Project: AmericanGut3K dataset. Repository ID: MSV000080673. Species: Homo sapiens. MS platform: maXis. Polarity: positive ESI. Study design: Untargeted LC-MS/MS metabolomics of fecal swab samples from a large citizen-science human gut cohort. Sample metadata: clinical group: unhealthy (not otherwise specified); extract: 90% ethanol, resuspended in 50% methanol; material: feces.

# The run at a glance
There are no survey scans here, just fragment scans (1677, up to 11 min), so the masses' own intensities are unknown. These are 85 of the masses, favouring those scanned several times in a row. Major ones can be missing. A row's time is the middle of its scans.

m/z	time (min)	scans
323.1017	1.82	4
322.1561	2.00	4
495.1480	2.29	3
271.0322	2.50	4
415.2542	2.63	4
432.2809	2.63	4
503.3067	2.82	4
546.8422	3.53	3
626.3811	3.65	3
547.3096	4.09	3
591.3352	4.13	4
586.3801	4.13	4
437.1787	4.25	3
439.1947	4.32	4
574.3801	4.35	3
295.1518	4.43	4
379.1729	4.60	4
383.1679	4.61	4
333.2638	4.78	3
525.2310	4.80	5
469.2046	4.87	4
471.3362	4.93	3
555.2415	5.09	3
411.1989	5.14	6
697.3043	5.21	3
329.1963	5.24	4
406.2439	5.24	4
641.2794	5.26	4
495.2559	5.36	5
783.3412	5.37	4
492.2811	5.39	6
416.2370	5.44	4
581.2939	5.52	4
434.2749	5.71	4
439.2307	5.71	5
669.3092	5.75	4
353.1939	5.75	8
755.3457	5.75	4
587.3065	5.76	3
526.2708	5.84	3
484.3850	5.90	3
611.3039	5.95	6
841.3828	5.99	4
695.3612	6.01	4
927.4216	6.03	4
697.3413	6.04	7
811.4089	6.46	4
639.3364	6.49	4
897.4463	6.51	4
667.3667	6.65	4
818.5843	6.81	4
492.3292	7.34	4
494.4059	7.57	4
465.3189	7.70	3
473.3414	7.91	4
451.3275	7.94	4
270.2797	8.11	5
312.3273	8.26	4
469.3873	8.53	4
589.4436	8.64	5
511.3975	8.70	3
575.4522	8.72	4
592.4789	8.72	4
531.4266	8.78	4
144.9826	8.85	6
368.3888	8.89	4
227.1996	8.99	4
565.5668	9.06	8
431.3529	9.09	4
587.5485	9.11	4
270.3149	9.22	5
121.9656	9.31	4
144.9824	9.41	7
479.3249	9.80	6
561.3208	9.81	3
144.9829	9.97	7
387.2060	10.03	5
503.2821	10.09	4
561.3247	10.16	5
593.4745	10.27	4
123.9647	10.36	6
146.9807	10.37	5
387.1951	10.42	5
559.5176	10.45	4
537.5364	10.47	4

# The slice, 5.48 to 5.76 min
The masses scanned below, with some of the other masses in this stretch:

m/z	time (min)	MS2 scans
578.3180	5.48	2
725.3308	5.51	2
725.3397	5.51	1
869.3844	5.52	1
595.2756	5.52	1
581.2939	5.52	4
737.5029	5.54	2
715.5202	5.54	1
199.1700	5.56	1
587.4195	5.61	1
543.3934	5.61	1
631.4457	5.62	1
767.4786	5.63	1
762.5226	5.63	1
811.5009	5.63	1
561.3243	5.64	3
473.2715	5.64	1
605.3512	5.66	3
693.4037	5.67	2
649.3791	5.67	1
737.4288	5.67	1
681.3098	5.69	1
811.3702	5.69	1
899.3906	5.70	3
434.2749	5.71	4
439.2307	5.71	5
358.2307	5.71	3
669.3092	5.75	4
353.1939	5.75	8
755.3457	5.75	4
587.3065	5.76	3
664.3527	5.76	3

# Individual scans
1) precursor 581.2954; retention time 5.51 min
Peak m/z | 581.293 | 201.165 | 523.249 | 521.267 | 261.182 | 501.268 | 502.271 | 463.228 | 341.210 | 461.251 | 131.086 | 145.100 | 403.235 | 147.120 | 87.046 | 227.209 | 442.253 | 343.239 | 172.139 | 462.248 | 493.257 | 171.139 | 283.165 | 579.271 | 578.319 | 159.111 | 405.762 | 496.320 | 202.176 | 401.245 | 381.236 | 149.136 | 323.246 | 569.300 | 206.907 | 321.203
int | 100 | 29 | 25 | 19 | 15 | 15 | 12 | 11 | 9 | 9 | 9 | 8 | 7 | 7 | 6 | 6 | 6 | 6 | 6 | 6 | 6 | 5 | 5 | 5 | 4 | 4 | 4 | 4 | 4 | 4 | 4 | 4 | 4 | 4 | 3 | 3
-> Tentative composition C28H46NaO11+. This scan alone may not settle the call.

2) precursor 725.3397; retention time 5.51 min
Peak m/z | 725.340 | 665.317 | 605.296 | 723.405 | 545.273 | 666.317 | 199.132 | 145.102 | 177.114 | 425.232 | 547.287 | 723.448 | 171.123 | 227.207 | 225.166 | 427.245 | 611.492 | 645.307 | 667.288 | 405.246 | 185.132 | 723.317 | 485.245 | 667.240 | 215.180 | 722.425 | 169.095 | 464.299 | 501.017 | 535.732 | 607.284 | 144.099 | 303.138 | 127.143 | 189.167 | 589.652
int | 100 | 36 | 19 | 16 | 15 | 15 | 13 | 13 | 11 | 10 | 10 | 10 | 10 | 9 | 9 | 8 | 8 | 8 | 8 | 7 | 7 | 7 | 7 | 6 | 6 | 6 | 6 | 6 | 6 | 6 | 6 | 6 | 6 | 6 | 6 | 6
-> Neutral losses: C2H4O2 to 665.317, C6H12O6 to 545.273. Fragments with one fitting formula: 171.123 C7H15N4O+.

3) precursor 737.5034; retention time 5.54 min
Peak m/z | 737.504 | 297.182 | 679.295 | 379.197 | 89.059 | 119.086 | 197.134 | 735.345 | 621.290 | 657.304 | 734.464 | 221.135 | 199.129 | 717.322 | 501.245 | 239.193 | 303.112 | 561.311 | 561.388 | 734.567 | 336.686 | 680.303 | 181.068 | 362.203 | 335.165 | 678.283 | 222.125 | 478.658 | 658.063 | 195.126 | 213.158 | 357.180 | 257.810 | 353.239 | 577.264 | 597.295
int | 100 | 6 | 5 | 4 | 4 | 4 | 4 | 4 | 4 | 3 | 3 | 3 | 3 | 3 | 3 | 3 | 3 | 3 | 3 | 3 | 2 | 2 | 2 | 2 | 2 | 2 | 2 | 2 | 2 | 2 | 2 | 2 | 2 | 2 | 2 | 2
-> Ion formula C36H74NaO13+; adduct and structure open. This ion alone may not settle the call.

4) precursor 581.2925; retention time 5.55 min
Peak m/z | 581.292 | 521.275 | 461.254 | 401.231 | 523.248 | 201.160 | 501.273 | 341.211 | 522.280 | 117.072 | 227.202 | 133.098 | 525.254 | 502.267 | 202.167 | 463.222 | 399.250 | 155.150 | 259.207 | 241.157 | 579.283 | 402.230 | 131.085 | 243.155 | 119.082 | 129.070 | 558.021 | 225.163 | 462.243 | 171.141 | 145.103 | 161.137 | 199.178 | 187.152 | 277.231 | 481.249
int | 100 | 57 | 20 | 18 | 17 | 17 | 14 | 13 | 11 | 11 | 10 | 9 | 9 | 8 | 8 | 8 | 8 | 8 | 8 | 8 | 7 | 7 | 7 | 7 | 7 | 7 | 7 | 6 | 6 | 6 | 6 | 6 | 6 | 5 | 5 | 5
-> Tentative composition C30H45O11+. This scan alone may not settle the call.

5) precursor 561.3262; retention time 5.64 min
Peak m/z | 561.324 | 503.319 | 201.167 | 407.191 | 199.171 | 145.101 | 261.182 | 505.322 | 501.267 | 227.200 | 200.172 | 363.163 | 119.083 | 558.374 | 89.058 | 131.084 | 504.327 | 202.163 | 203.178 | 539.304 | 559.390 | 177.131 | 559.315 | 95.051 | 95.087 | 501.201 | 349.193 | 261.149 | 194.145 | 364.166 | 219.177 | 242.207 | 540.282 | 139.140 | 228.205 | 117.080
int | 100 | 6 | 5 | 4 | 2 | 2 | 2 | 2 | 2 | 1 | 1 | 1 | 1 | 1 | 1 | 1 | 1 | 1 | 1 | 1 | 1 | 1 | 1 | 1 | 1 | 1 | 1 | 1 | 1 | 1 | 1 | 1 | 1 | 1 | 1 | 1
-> Ion formula C26H50NaO11+; adduct and structure open. This scan alone may not settle the call.

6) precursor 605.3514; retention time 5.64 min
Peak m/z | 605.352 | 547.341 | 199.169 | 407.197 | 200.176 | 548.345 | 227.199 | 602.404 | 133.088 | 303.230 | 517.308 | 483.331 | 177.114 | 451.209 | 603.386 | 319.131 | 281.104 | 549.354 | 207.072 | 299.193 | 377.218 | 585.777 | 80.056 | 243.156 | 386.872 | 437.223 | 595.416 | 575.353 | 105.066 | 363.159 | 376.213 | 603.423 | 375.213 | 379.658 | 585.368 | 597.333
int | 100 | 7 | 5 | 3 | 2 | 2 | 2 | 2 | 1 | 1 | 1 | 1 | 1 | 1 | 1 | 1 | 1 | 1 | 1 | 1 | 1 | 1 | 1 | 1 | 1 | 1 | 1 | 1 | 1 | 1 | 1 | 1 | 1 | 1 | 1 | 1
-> [M+Na]+ of C28H54O12; best candidate, uncertain: CCCCCCCCCC(=O)OCCOCCOCCOCCOCCOCCOCCOCCOCC(=O)O. This scan alone may not settle the call.
Assigned peaks: 605.352 C28H54NaO12+ precursor; 547.341 C26H52NaO10+ loss of C2H2O2; 483.331 C27H47O7+; 377.218 C18H33O8+; 243.156 C11H24NaO4+; 227.199 C14H27O2+; 199.169 C12H23O2+
Candidates for C28H54O12 [M+Na]+, with the chance of each: CCCCCCCCCC(=O)OCCOCCOCCOCCOCCOCCOCCOCCOCC(=O)O, p=69%; none of these, p=31%

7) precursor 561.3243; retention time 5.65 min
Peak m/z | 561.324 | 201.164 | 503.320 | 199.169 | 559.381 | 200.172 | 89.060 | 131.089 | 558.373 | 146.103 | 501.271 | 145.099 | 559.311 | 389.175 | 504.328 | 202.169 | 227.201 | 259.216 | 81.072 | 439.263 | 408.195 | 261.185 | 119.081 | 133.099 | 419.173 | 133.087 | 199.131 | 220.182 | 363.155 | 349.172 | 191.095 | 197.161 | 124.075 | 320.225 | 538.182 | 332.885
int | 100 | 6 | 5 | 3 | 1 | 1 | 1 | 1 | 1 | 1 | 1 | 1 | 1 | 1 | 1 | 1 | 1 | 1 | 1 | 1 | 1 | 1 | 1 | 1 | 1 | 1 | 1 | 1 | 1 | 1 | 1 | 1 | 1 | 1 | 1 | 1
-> [M+Na]+ of C26H50O11; best candidate, uncertain: CCCCCCCCCC(=O)OCCOCCOCCOCCOCCOCCOCCOCC(=O)O. This scan alone may not settle the call.
Assigned peaks: 561.324 C26H50NaO11+ precursor; 439.263 C22H40NaO7+ loss of C4H10O4; 389.175 C16H30NaO9+ loss of C10H20O2; 261.185 C17H25O2+; 227.201 C14H27O2+; 220.182 C15H24O+•; 201.164 C15H21+; 199.169 C12H23O2+; 199.131 C9H20NaO3+; 89.060 C4H9O2+
Candidates for C26H50O11 [M+Na]+, with the chance of each: CCCCCCCCCC(=O)OCCOCCOCCOCCOCCOCCOCCOCC(=O)O, p=69%; none of these, p=31%

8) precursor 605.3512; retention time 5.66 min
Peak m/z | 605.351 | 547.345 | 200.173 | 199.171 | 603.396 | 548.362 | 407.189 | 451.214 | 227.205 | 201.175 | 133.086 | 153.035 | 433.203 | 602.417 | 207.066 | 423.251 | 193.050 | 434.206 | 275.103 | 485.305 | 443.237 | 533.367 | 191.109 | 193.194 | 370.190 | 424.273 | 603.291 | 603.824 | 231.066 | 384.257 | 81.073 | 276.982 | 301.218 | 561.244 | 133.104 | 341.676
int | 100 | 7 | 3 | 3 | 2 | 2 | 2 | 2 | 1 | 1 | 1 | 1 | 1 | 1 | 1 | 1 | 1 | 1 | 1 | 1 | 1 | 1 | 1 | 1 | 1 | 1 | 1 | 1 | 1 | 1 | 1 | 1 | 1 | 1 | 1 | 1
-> Ion formula C28H54NaO12+; adduct and structure open. This scan alone may not settle the call.

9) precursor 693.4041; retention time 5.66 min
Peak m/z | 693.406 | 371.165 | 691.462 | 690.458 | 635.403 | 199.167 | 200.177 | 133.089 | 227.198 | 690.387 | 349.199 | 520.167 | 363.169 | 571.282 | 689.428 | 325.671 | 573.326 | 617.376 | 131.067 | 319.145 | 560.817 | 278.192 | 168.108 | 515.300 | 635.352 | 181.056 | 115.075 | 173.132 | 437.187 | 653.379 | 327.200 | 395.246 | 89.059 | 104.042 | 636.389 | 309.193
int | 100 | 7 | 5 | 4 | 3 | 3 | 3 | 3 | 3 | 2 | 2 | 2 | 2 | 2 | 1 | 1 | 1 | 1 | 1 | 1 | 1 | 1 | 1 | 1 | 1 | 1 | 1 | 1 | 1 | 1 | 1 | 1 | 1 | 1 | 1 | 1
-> Tentative composition C32H62NaO14+. This ion alone may not settle the call.

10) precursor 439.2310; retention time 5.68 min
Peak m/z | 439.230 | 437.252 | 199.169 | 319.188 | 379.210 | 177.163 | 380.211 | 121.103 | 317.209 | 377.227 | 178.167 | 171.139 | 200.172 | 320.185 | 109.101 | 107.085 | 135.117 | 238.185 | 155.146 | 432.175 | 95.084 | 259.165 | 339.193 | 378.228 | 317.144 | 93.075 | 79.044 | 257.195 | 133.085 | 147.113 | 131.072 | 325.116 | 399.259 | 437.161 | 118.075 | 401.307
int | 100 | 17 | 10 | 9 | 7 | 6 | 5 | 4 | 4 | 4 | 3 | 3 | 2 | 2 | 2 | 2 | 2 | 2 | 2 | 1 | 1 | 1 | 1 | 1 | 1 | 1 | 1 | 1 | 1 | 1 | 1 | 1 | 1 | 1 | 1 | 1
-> Ion C21H36NaO8+, likely [M+Na]+ of C21H36O8; structure open. Likely class: Carboxylic acids and derivatives.
Assigned peaks: 439.230 C21H36NaO8+ precursor; 377.227 C20H34NaO5+ loss of CH2O3; 259.165 C15H24NaO2+ loss of C6H12O6; 199.169 C12H23O2+; 177.163 C13H21+; 171.139 C10H19O2+; 135.117 C10H15+; 109.101 C8H13+; 107.085 C8H11+; 95.084 C7H11+

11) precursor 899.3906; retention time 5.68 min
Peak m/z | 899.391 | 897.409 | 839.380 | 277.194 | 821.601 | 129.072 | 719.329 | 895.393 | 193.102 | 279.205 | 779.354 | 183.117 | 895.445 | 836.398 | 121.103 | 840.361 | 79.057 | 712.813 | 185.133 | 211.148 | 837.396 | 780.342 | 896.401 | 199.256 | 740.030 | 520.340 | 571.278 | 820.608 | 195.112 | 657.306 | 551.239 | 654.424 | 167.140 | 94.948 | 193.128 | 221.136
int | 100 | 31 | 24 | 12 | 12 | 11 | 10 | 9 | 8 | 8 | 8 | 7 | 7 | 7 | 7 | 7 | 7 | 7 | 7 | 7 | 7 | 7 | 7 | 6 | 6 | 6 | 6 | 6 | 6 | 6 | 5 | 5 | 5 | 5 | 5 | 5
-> Tentative composition C41H64NaO20+. This scan alone may not settle the call.

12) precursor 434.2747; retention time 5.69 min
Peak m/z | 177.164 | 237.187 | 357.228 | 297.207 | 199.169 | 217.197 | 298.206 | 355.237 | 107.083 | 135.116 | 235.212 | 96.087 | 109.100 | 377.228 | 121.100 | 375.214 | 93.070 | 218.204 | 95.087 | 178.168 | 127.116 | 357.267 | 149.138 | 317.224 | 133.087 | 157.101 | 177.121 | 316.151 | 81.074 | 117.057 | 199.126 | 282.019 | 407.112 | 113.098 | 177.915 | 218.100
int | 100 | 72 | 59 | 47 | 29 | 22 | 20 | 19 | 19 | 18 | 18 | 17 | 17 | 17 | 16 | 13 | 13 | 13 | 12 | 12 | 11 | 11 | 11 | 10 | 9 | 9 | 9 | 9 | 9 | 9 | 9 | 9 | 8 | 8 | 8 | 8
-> Elutes with scan 10, and the two masses fit one molecule, C21H36O8, as [M+Na]+ there and [M+NH4]+ here. So this ion is probably C21H40NO8+.
Assigned peaks: 357.228 C19H33O6+ loss of C2H7NO2; 355.237 C19H33NO5+•; 297.207 C17H29O4+ loss of C4H11NO4; 199.169 C12H23O2+; 177.164 C13H21+; 157.101 C12H13+; 135.116 C10H15+; 121.100 C9H13+; 109.100 C8H13+; 93.070 C7H9+
Candidates for C21H36O8 [M+NH4]+, with the chance of each: CC(=CCCC(C)OC1OC(CO)C(O)C(O)C1O)CCC1CC(=O)OC1(C)C, p=8%; CC(C)=CCCC(C)=CCCC(C)(CC(=O)O)OC1OC(CO)C(O)C(O)C1O, p=5%; CC(C)C1CCC2(C)C(OC3OC(CO)C(O)C(O)C3O)CCC2C1C(=O)CO, p=4%; none of these, p=83%

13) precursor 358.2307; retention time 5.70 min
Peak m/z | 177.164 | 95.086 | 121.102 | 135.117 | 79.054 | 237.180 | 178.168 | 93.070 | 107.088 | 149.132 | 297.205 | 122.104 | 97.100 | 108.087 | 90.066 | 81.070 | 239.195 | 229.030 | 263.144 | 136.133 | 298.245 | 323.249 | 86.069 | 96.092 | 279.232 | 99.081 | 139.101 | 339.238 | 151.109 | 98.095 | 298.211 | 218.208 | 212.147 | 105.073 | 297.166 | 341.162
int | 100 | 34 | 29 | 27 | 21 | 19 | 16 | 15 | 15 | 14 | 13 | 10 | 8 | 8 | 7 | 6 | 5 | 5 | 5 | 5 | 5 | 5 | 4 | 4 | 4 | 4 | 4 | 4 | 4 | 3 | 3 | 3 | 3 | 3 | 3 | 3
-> Fragments with one fitting formula: 149.132 C11H17+, 135.117 C10H15+, 121.102 C9H13+, 97.100 C7H13+, 95.086 C7H11+, 93.070 C7H9+, 81.070 C6H9+, 79.054 C6H7+.

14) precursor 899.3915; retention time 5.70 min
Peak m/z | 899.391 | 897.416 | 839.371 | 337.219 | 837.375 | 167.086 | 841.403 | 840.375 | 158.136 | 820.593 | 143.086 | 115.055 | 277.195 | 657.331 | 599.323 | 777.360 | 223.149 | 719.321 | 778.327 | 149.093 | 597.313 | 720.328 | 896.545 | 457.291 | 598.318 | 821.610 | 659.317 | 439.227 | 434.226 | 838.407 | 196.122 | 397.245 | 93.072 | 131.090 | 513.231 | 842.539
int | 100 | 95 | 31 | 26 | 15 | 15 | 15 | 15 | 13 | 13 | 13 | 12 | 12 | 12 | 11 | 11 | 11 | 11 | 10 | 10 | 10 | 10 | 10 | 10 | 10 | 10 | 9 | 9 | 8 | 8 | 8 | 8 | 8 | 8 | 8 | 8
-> Tentative composition C41H64NaO20+. This scan alone may not settle the call.
Assigned peaks: 899.391 C41H64NaO20+ precursor; 778.327 C35H54O19+•; 777.360 C38H58NaO15+ loss of C3H6O5; 720.328 C35H53NaO14+•; 719.321 C35H52NaO14+ loss of C6H12O6; 597.313 C27H49O14+; 337.219 C16H33O7+; 277.195 C21H25+; 223.149 C17H19+; 167.086 C13H11+; 149.093 C8H14NaO+; 115.055 C9H7+

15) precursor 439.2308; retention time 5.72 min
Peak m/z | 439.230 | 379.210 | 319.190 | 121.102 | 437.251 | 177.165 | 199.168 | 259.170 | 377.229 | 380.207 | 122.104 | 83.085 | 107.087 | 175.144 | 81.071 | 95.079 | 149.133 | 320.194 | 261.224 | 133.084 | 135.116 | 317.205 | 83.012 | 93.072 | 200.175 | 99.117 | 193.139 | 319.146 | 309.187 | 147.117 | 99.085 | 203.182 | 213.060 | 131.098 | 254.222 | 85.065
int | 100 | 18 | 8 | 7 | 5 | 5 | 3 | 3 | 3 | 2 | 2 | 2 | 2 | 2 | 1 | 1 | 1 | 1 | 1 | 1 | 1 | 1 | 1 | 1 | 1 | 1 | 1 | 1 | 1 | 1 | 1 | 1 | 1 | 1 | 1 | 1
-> Ion formula C21H36NaO8+; adduct and structure open. This scan alone may not settle the call.
Assigned peaks: 439.230 C21H36NaO8+ precursor; 377.229 C20H34NaO5+ loss of CH2O3; 319.190 C19H27O4+; 199.168 C12H23O2+; 149.133 C11H17+; 147.117 C11H15+; 135.116 C10H15+; 99.117 C7H15+; 83.085 C6H11+; 83.012 C4H3O2+

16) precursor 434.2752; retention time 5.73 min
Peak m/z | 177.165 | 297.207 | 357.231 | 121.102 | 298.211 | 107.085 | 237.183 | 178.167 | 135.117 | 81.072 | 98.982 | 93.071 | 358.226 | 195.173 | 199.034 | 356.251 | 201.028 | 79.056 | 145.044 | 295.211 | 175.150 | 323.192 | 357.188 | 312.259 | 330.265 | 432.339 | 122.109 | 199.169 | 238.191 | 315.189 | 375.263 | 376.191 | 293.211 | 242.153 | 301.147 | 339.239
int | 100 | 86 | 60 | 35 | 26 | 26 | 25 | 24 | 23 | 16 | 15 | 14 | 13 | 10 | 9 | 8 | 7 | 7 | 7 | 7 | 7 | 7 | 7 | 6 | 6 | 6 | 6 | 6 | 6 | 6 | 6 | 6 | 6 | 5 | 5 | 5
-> Comes out with scan 10, and together they fit one molecule, C21H36O8, as [M+Na]+ there and [M+NH4]+ here. That would make the ion C21H40NO8+.

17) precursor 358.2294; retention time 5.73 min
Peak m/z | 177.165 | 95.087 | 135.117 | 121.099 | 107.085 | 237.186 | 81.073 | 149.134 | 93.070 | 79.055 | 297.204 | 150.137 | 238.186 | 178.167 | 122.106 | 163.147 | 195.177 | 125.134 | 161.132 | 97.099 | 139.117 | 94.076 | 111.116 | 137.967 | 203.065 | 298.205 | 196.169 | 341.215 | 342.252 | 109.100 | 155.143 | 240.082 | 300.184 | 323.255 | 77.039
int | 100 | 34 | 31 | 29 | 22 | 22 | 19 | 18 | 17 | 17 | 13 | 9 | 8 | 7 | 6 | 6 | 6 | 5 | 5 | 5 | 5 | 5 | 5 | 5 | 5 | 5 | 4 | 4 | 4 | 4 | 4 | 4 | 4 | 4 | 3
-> Fragments with one fitting formula: 163.147 C12H19+, 161.132 C12H17+, 135.117 C10H15+, 107.085 C8H11+, 93.070 C7H9+.

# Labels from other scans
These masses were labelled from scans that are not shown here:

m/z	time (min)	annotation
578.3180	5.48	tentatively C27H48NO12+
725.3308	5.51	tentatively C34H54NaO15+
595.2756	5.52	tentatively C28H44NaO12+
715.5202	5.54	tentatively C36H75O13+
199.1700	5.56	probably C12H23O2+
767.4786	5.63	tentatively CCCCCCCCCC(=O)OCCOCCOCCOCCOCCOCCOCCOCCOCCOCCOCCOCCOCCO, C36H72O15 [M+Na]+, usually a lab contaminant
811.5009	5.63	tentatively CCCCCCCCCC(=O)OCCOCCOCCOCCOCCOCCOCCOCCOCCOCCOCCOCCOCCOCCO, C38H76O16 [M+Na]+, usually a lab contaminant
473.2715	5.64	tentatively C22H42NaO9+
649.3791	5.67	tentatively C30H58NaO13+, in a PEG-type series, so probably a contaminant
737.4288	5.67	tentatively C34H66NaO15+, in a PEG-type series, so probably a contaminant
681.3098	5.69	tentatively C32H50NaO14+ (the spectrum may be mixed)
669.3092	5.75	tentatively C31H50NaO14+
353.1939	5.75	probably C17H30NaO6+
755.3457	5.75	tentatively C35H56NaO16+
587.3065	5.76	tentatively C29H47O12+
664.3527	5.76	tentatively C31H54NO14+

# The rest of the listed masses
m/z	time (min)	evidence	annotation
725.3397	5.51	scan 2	no label
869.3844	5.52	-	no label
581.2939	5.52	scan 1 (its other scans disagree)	tentatively C28H46NaO11+
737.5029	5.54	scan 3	probably C36H74NaO13+
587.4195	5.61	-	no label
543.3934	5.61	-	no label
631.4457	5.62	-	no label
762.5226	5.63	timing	probably [M+NH4]+ of the molecule that gives 767.4786 (C36H72O15), usually a lab contaminant
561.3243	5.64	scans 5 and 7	tentatively CCCCCCCCCC(=O)OCCOCCOCCOCCOCCOCCOCCOCC(=O)O, C26H50O11 [M+Na]+, usually a lab contaminant
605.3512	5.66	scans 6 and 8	tentatively CCCCCCCCCC(=O)OCCOCCOCCOCCOCCOCCOCCOCCOCC(=O)O, C28H54O12 [M+Na]+, usually a lab contaminant
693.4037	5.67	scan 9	tentatively C32H62NaO14+, in a PEG-type series, so probably a contaminant
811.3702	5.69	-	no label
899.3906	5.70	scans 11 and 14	tentatively C41H64NaO20+
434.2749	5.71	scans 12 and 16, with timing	probably [M+NH4]+ of the molecule that gives 439.2307 (C21H36O8)
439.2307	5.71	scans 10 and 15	probably C21H36O8 [M+Na]+
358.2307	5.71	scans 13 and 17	no label

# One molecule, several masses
- At 5.63 min, 2 masses probably come from one molecule, tentatively CCCCCCCCCC(=O)OCCOCCOCCOCCOCCOCCOCCOCCOCCOCCOCCOCCOCCO (C36H72O15), usually a lab contaminant: 767.4786 [M+Na]+ and 762.5226 [M+NH4]+.
- At 5.71 min, 2 masses probably come from one molecule, C21H36O8: 439.2307 [M+Na]+ and 434.2749 [M+NH4]+.